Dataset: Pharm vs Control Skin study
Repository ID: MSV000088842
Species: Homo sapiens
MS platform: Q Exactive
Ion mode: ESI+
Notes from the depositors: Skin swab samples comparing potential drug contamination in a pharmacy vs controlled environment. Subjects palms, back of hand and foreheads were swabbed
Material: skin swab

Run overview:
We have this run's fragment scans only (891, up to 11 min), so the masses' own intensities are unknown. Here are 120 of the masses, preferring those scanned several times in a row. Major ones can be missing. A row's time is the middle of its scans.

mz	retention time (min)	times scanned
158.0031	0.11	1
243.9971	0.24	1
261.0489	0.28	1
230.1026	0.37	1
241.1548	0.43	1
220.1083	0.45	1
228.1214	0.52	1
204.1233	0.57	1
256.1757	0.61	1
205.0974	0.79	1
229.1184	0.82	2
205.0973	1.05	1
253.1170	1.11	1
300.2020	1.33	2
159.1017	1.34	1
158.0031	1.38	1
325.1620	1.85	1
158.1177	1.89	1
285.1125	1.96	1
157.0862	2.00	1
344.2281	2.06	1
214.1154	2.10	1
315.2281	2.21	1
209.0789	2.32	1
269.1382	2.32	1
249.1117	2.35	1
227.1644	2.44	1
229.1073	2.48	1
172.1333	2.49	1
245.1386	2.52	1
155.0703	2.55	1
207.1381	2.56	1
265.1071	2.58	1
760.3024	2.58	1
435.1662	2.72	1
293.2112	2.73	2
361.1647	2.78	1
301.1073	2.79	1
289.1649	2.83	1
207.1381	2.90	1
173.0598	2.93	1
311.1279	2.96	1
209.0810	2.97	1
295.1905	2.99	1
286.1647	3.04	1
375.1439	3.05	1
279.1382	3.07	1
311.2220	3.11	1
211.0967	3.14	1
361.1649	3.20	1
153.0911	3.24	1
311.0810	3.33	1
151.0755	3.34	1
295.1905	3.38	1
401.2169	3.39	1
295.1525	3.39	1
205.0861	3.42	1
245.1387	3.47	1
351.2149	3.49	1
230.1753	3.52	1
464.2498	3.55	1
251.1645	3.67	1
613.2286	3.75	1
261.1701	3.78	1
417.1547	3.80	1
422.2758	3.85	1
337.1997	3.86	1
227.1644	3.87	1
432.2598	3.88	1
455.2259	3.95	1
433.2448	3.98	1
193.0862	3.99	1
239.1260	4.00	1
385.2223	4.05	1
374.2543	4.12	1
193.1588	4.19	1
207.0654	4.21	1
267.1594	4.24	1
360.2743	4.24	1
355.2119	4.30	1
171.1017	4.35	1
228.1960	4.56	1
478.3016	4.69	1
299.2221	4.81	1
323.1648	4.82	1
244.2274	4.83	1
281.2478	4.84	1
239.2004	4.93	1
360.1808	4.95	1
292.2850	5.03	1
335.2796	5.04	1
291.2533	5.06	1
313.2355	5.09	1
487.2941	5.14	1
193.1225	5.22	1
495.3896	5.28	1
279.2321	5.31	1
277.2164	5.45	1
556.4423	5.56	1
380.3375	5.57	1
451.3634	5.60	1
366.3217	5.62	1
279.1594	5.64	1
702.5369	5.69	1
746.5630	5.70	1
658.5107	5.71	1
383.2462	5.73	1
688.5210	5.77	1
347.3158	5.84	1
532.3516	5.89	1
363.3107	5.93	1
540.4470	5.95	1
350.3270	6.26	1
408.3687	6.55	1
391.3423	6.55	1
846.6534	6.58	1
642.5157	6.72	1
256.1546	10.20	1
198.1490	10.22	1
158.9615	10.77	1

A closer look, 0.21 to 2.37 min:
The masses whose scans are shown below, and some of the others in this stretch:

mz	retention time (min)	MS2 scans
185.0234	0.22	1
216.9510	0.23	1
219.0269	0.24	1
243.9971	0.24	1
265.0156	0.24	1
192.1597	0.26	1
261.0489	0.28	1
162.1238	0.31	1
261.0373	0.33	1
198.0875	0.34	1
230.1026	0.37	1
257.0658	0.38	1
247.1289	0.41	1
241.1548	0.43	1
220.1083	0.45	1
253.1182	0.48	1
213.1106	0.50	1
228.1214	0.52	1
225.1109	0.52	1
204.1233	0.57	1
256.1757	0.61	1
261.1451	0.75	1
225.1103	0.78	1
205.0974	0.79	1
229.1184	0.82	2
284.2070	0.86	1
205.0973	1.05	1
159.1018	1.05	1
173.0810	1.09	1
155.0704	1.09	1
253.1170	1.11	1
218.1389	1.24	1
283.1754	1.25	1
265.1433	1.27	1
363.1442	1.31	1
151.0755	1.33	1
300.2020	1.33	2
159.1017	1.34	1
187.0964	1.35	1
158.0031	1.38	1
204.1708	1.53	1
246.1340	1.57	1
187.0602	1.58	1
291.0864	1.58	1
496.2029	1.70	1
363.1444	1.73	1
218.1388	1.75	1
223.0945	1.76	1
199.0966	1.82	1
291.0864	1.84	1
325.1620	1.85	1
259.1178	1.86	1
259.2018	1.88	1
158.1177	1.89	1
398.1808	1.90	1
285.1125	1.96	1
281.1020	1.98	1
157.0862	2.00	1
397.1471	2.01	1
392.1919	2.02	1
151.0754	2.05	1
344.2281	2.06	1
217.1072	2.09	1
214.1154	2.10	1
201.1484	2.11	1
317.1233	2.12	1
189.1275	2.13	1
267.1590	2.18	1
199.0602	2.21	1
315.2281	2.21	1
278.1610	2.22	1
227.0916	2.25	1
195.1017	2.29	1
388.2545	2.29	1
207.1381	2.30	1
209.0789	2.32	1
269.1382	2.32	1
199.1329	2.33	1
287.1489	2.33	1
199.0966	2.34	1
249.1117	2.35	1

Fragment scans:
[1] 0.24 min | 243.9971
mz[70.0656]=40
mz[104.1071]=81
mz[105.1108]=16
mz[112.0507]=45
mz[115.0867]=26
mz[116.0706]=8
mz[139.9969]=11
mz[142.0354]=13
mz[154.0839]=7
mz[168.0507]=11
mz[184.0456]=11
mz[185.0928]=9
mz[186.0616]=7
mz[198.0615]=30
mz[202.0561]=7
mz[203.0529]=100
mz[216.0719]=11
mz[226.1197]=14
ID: No formula scored well. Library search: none.

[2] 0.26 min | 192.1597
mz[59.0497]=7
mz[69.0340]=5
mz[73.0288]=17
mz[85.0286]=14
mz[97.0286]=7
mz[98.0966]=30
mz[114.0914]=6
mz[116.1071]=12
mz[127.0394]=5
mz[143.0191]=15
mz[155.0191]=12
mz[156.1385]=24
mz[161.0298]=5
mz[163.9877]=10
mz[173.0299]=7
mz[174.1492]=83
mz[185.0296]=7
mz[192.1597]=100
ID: Losses from the precursor: H2O to 174.1492, 2 H2O to 156.1385. Fragment formulas: 174.1492 C9H20NO2+, 98.0966 C6H12N+. [M+H]+ of C9H21NO3; a weak lead is Triisopropanolamine, CC(O)CN(CC(C)O)CC(C)O or something close to it.
Candidates for C9H21NO3 [M+H]+, with the chance of each: Triisopropanolamine, CC(O)CN(CC(C)O)CC(C)O: 0.26; something else: 0.74

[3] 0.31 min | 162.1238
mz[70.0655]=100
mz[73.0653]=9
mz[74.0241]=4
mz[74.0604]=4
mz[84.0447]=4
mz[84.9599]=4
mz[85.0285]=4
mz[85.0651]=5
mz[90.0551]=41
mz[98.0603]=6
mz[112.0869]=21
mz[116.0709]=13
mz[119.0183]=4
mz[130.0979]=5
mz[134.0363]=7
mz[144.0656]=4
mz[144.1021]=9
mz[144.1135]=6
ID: Fragments: 90.0551 C3H8NO2+, 70.0655 C4H8N+. Likely formula C6H15N3O2 ([M+H]+, ion C6H16N3O2+).

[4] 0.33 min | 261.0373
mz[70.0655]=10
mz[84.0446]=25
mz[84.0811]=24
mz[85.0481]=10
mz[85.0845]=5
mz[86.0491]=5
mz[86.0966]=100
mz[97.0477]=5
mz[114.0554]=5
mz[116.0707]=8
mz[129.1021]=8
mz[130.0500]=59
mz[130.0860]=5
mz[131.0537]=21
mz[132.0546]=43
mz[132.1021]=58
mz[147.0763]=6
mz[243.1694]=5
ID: Low-mass fragments fit 130.0500 C5H8NO3+, 116.0707 C5H10NO2+, 84.0811 C5H10N+, 84.0446 C4H6NO+, 70.0655 C4H8N+. Commonly read as 84.0811 (lysine or pipecolate immonium), 84.0446 (glutamate or glutamine fragment), though other structures fit. No formula scored well. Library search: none.

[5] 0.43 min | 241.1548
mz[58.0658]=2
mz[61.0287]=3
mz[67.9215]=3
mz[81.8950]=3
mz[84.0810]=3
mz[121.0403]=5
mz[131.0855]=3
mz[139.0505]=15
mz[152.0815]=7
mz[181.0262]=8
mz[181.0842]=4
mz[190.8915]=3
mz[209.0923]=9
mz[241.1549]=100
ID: Ion formula probably C12H21N2O3+. This scan alone may not settle the call.

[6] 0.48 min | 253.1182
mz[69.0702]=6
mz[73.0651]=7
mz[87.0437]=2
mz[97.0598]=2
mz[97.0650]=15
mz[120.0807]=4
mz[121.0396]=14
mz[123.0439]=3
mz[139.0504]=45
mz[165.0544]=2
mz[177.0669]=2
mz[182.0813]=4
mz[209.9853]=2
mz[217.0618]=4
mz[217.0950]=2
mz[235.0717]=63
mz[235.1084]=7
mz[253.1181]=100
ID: Losses from the precursor: H2O to 235.1084. Fragment formulas: 139.0504 C6H7N2O2+, 121.0396 C6H5N2O+, 97.0650 C6H9O+. Likely formula C12H16N2O4 ([M+H]+, ion C12H17N2O4+).

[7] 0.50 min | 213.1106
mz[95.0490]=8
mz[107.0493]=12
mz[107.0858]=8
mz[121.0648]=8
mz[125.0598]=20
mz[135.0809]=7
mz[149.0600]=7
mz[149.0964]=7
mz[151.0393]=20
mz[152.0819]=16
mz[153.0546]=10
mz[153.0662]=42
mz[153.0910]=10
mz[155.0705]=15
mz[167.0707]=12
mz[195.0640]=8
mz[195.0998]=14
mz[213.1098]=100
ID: Losses from the precursor: H2O to 195.0998. Low-mass fragments fit 155.0705 C8H11O3+, 153.0662 C7H9N2O2+, 152.0819 C7H10N3O+, 125.0598 C7H9O2+, 107.0493 C7H7O+. No formula scored well. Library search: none.

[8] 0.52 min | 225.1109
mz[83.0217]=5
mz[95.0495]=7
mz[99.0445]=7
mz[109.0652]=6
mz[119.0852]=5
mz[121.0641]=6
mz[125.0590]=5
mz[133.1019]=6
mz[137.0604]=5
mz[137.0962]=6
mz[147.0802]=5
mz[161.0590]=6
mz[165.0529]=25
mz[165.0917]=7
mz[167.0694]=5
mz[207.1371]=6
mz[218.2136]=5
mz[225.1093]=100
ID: Low-mass fragments fit 137.0962 C9H13O+, 119.0852 C9H11+, 109.0652 C7H9O+, 99.0445 C5H7O2+, 95.0495 C6H7O+. No formula scored well. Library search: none.

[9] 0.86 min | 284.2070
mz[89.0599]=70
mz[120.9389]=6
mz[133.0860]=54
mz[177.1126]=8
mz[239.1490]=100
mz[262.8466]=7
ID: Losses from the precursor: C2H7N to 239.1490. Assigned ions: 239.1490 C10H23O6+, 133.0860 C6H13O3+, 89.0599 C4H9O2+. [M+NH4]+ of C12H26O6; best candidate, uncertain: 3,6,9,12,15-Pentaoxaheptadecan-1-ol, CCOCCOCCOCCOCCOCCO.
Candidates for C12H26O6 [M+NH4]+, with the chance of each: 3,6,9,12,15-Pentaoxaheptadecan-1-ol, CCOCCOCCOCCOCCOCCO: 0.54; something else: 0.46

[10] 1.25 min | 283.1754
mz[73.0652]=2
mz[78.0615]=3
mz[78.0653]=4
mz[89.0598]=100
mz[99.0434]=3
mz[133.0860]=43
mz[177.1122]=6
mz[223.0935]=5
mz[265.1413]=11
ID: Likely Hexaethylene glycol, OCCOCCOCCOCCOCCOCCO (C12H26O7, [M+H]+). Class: Organooxygen compounds.
Candidates for C12H26O7 [M+H]+, with the chance of each: Hexaethylene glycol, OCCOCCOCCOCCOCCOCCO: 0.81; something else: 0.19

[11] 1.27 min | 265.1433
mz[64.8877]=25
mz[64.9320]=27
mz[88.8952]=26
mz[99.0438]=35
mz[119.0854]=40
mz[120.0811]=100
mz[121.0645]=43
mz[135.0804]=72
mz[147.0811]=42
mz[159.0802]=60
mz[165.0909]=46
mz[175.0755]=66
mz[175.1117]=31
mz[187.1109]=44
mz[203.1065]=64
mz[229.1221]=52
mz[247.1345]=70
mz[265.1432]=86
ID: Losses from the precursor: 2 H2O to 229.1221, C6H10O4 to 119.0854. Low-mass fragments fit 159.0802 C11H11O+, 135.0804 C9H11O+, 121.0645 C8H9O+, 120.0811 C8H10N+, 119.0854 C9H11+. Commonly read as 120.0811 (phenylalanine immonium), though other structures fit. No formula scored well. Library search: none.

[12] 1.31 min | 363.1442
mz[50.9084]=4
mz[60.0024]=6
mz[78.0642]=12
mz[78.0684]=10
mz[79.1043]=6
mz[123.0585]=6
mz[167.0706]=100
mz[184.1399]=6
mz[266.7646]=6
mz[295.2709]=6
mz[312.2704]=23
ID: Likely formula C19H22O7 ([M+H]+, ion C19H23O7+). This scan alone may not settle the call.

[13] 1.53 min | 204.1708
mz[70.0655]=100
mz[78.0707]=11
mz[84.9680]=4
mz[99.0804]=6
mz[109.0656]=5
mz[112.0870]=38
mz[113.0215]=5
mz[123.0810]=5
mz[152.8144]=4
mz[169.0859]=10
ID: Peaks explained: 112.0870 C5H10N3+, 99.0804 C6H11O+, 70.0655 C4H8N+. Ion formula probably C9H22N3O2+.

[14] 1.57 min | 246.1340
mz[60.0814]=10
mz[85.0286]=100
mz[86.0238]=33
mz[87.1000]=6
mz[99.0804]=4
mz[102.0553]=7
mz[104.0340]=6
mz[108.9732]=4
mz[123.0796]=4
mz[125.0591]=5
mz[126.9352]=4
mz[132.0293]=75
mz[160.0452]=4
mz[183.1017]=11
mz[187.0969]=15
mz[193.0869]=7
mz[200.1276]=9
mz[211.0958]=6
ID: Assigned ions: 132.0293 C4H6NO4+, 86.0238 C3H4NO2+, 85.0286 C4H5O2+. Level 3: CAR 4:1;O | C11H19NO5 | [M+H]+. The places of the oxygens and of any double bond are not determined.

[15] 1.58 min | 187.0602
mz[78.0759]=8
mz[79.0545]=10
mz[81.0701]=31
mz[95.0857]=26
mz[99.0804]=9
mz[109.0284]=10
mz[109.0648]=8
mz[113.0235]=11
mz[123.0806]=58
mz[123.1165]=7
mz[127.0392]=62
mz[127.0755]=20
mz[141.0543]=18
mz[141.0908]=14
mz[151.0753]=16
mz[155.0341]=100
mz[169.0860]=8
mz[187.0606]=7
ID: Assigned ions: 155.0341 C7H7O4+, 127.0392 C6H7O3+, 81.0701 C6H9+. Likely formula C8H10O5 ([M+H]+, ion C8H11O5+).
Candidates for C8H10O5 [M+H]+, with the chance of each: methyl 2-(3-methoxy-5-oxo-2H-furan-2-yl)acetate, COC(=O)CC1OC(=O)C=C1OC: 0.18; something else: 0.82

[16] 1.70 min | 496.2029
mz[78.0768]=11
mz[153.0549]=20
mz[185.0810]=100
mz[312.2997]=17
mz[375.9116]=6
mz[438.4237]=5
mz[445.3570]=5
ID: Assigned product ions: 185.0810 C9H13O4+, 153.0549 C8H9O3+. [M+NH4]+ of C20H30O13; a weak lead is COc1cc(OC2OC(COC3OCC(O)C(O)C3O)C(O)C(O)C2O)cc(OC)c1OC or something close to it.

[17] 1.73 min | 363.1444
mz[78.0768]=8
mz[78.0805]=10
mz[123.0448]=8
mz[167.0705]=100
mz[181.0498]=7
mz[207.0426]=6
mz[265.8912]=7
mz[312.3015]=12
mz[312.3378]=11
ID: Assigned product ions: 181.0498 C9H9O4+, 167.0705 C9H11O3+, 123.0448 C7H7O2+. Likely formula C19H22O7 ([M+H]+, ion C19H23O7+).

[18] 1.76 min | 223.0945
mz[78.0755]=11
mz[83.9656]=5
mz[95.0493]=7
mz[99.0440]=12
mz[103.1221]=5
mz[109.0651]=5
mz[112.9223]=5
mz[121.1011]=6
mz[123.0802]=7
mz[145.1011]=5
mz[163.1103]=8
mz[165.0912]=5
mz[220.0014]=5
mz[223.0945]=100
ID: Likely formula C10H16O4 ([M+Na]+, ion C10H16NaO4+). This scan alone may not settle the call.

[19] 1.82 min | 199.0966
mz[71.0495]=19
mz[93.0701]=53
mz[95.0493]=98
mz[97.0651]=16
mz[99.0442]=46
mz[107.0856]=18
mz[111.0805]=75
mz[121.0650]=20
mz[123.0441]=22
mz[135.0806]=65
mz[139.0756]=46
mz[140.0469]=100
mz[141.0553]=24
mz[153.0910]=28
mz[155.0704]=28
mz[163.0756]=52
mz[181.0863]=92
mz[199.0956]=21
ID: Fragment formulas: 181.0863 C10H13O3+, 111.0805 C7H11O+, 95.0493 C6H7O+. Likely formula C10H14O4 ([M+H]+, ion C10H15O4+).

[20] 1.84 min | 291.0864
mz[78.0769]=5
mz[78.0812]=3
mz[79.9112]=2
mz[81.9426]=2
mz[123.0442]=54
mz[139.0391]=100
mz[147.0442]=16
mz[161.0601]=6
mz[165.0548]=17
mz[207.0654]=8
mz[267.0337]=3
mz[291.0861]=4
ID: Fragment formulas: 165.0548 C9H9O3+, 139.0391 C7H7O3+, 123.0442 C7H7O2+. Putatively epicatechin (C15H14O6, [M+H]+): Oc1cc(O)c2c(c1)OC(c1ccc(O)c(O)c1)C(O)C2 The spectrum does not separate it from 3`,4,4`,5,7-Pentahydroxyflavan (Oc1cc(O)c2c(c1)OC(c1ccc(O)c(O)c1)CC2O).

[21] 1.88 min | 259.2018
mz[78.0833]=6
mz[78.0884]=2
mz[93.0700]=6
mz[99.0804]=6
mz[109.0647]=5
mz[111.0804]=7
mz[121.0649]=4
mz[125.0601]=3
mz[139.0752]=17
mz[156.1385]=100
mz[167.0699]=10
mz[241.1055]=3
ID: Assigned product ions: 156.1385 C9H18NO+, 139.0752 C8H11O2+, 111.0804 C7H11O+. [M+H]+ of C13H26N2O3; best candidate, uncertain: 2-[3-(hexanoylamino)propyl-dimethylazaniumyl]acetate, CCCCCC(=O)NCCC[N+](C)(C)CC(=O)[O-].
Candidates for C13H26N2O3 [M+H]+, with the chance of each: 2-[3-(hexanoylamino)propyl-dimethylazaniumyl]acetate, CCCCCC(=O)NCCC[N+](C)(C)CC(=O)[O-]: 0.55; something else: 0.45

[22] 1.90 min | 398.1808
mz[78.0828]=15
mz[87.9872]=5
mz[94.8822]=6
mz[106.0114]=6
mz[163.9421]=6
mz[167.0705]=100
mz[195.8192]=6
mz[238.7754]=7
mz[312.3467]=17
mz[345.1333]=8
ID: Ion formula probably C19H28NO8+. This scan alone may not settle the call.

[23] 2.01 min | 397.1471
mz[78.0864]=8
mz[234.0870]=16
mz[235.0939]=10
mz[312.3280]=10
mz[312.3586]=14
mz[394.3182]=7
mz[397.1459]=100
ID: Losses from the precursor: C6H10O5 to 235.0939. Ion formula probably C17H26NaO9+. This scan alone may not settle the call.

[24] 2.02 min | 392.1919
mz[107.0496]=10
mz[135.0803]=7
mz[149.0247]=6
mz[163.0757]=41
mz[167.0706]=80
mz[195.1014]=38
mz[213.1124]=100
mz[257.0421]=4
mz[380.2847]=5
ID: Peaks explained: 213.1124 C11H17O4+, 167.0706 C9H11O3+. [M+NH4]+ of C17H26O9; a weak lead is Dihydrosyringin, COc1cc(CCCO)cc(OC)c1OC1OC(CO)C(O)C(O)C1O or something close to it. Class: Organooxygen compounds.

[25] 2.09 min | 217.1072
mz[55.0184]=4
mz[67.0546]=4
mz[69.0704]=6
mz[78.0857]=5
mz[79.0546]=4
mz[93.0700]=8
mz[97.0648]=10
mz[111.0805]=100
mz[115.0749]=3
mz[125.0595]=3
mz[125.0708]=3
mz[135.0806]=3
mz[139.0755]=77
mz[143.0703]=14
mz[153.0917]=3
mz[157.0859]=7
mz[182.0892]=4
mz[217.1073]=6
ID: Ion formula probably C10H17O5+.

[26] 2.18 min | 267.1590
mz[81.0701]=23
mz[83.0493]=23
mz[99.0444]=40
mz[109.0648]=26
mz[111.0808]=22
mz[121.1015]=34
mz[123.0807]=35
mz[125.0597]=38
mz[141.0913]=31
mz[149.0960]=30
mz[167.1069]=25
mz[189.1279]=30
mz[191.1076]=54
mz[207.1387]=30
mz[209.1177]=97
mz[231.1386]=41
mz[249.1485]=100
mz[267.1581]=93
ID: Losses from the precursor: H2O to 249.1485, 2 H2O to 231.1386, C2H4O2 to 207.1387, C6H10O4 to 121.1015. Fragment formulas: 249.1485 C15H21O3+, 209.1177 C12H17O3+, 191.1076 C12H15O2+. Likely formula C15H22O4 ([M+H]+, ion C15H23O4+).

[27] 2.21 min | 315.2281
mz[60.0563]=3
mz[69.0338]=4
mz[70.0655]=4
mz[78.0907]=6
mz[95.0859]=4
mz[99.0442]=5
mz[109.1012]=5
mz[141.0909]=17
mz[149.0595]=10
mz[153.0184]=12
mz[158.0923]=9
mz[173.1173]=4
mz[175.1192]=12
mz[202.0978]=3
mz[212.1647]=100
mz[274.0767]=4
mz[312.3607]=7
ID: Peaks explained: 212.1647 C12H22NO2+, 153.0184 C7H5O4+, 141.0909 C8H13O2+. Ion formula probably C16H31N2O4+.

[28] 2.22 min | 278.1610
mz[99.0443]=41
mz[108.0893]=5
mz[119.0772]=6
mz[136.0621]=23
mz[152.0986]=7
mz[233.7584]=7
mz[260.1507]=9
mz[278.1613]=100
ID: Losses from the precursor: H2O to 260.1507. Candidate ion formulas, none certain: C13H20N5O2+, score 0.62. The first would be C13H19N5O2 as [M+H]+. Under C13H20N5O2+: fragment formulas: 260.1507 C13H18N5O+, 136.0621 C5H6N5+, 99.0443 C5H7O2+. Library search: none.

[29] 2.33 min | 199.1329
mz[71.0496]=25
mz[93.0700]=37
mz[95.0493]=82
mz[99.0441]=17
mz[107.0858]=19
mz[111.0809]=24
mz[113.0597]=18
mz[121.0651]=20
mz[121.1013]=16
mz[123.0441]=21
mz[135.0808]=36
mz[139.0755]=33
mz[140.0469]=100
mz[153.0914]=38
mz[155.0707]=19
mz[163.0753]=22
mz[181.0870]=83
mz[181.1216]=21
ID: Losses from the precursor: H2O to 181.1216, C2H6O to 153.0914. Assigned ions: 153.0914 C9H13O2+, 95.0493 C6H7O+, 93.0700 C7H9+. Likely formula C11H18O3 ([M+H]+, ion C11H19O3+).

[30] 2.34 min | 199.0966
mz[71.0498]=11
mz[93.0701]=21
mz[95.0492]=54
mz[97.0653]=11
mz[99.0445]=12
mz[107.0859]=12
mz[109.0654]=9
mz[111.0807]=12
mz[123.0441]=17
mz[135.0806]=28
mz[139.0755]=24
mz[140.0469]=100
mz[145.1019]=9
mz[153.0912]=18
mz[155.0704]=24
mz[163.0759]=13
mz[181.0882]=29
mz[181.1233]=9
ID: Losses from the precursor: 2 H2O to 163.0759, CH2O2 to 153.0912, C2H4O2 to 139.0755, CH2O2 + H2O to 135.0806. Likely formula C10H14O4 ([M+H]+, ion C10H15O4+). This scan alone may not settle the call.

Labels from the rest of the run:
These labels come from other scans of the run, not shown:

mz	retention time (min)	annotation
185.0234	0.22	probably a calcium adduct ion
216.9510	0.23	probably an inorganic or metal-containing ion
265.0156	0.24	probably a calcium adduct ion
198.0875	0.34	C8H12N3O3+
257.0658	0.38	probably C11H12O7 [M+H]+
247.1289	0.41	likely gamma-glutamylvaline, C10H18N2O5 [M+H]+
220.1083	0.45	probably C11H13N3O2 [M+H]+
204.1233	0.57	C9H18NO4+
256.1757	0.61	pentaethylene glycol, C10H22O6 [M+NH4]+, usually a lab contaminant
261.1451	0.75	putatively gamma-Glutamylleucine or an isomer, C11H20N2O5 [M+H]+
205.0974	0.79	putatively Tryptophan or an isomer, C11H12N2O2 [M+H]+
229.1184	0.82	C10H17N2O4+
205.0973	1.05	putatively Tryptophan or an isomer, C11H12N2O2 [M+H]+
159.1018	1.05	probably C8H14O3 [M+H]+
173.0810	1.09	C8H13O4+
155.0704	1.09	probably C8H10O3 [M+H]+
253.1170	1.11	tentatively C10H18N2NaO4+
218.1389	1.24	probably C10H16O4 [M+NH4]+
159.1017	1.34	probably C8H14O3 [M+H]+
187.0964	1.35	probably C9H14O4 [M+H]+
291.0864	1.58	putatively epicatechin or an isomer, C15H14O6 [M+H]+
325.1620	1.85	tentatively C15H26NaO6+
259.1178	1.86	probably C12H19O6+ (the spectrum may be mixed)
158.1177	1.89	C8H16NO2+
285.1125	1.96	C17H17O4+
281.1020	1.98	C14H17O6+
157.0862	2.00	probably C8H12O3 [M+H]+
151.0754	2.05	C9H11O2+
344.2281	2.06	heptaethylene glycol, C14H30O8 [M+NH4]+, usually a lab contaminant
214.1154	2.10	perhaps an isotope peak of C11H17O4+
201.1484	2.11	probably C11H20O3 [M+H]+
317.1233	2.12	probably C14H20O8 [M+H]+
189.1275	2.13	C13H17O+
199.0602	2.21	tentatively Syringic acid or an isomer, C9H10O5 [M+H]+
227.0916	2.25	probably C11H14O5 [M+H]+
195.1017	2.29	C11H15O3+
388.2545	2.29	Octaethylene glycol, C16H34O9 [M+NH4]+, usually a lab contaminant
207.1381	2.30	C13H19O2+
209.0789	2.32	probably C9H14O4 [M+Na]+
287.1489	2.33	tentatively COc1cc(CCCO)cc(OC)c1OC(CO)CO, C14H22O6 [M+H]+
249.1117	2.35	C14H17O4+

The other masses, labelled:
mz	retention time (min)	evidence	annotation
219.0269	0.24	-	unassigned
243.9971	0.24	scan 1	unassigned
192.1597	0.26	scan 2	tentatively Triisopropanolamine or an isomer, C9H21NO3 [M+H]+, usually a lab contaminant
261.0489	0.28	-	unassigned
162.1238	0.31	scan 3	probably C6H15N3O2 [M+H]+
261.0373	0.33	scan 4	unassigned
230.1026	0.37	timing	probably [M+H-NH3]+ of the molecule that gives 247.1289 (likely gamma-glutamylvaline)
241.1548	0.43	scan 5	tentatively C12H21N2O3+
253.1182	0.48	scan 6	probably C12H16N2O4 [M+H]+
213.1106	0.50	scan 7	unassigned
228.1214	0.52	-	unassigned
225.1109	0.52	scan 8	unassigned
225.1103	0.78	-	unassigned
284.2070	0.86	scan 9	tentatively 3,6,9,12,15-Pentaoxaheptadecan-1-ol, C12H26O6 [M+NH4]+, usually a lab contaminant
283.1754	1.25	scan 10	likely Hexaethylene glycol, C12H26O7 [M+H]+, usually a lab contaminant
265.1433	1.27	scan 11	unassigned
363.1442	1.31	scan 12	probably C19H22O7 [M+H]+
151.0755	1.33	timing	probably [M+H-2H2O]+ of the molecule that gives 187.0964 (C9H14O4)
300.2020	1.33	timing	probably [M+NH4]+ of the molecule that gives 283.1754 (likely Hexaethylene glycol), usually a lab contaminant
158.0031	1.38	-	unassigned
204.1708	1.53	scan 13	tentatively C9H22N3O2+
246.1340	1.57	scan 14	CAR 4:1;O, C11H19NO5 [M+H]+
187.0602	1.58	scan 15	probably C8H10O5 [M+H]+
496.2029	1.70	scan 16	tentatively COc1cc(OC2OC(COC3OCC(O)C(O)C3O)C(O)C(O)C2O)cc(OC)c1OC or an isomer, C20H30O13 [M+NH4]+
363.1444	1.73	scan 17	probably C19H22O7 [M+H]+
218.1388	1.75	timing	probably [M+NH4]+ of the molecule that gives 223.0945 (C10H16O4)
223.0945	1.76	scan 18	probably C10H16O4 [M+Na]+
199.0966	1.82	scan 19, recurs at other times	probably C10H14O4 [M+H]+ (perhaps background, or a peak's tail)
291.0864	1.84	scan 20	putatively epicatechin or an isomer, C15H14O6 [M+H]+
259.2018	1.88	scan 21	tentatively 2-[3-(hexanoylamino)propyl-dimethylazaniumyl]acetate, C13H26N2O3 [M+H]+
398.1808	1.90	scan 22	tentatively C19H28NO8+
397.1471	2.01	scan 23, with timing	probably [M+Na]+ of the molecule that gives 392.1919 (tentatively Dihydrosyringin or an isomer)
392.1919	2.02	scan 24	tentatively Dihydrosyringin or an isomer, C17H26O9 [M+NH4]+
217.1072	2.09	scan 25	tentatively C10H17O5+
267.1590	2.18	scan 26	probably C15H22O4 [M+H]+
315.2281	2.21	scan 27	tentatively C16H31N2O4+
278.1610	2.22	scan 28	unassigned
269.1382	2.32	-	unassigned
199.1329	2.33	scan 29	probably C11H18O3 [M+H]+
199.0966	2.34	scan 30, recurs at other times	probably C10H14O4 [M+H]+ (perhaps background, or a peak's tail)

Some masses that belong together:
- At 0.41 min, 2 masses probably come from one molecule, likely gamma-glutamylvaline (C10H18N2O5): 247.1289 [M+H]+ and 230.1026 [M+H-NH3]+.
- At 1.25 min, 2 masses probably come from one molecule, likely Hexaethylene glycol (C12H26O7), usually a lab contaminant: 283.1754 [M+H]+ and 300.2020 [M+NH4]+.
- At 1.35 min, 2 masses probably come from one molecule, C9H14O4: 187.0964 [M+H]+ and 151.0755 [M+H-2H2O]+.
- At 1.76 min, 2 masses probably come from one molecule, C10H16O4: 223.0945 [M+Na]+ and 218.1388 [M+NH4]+.
- At 2.02 min, 2 masses probably come from one molecule, tentatively Dihydrosyringin or an isomer (C17H26O9): 392.1919 [M+NH4]+ and 397.1471 [M+Na]+.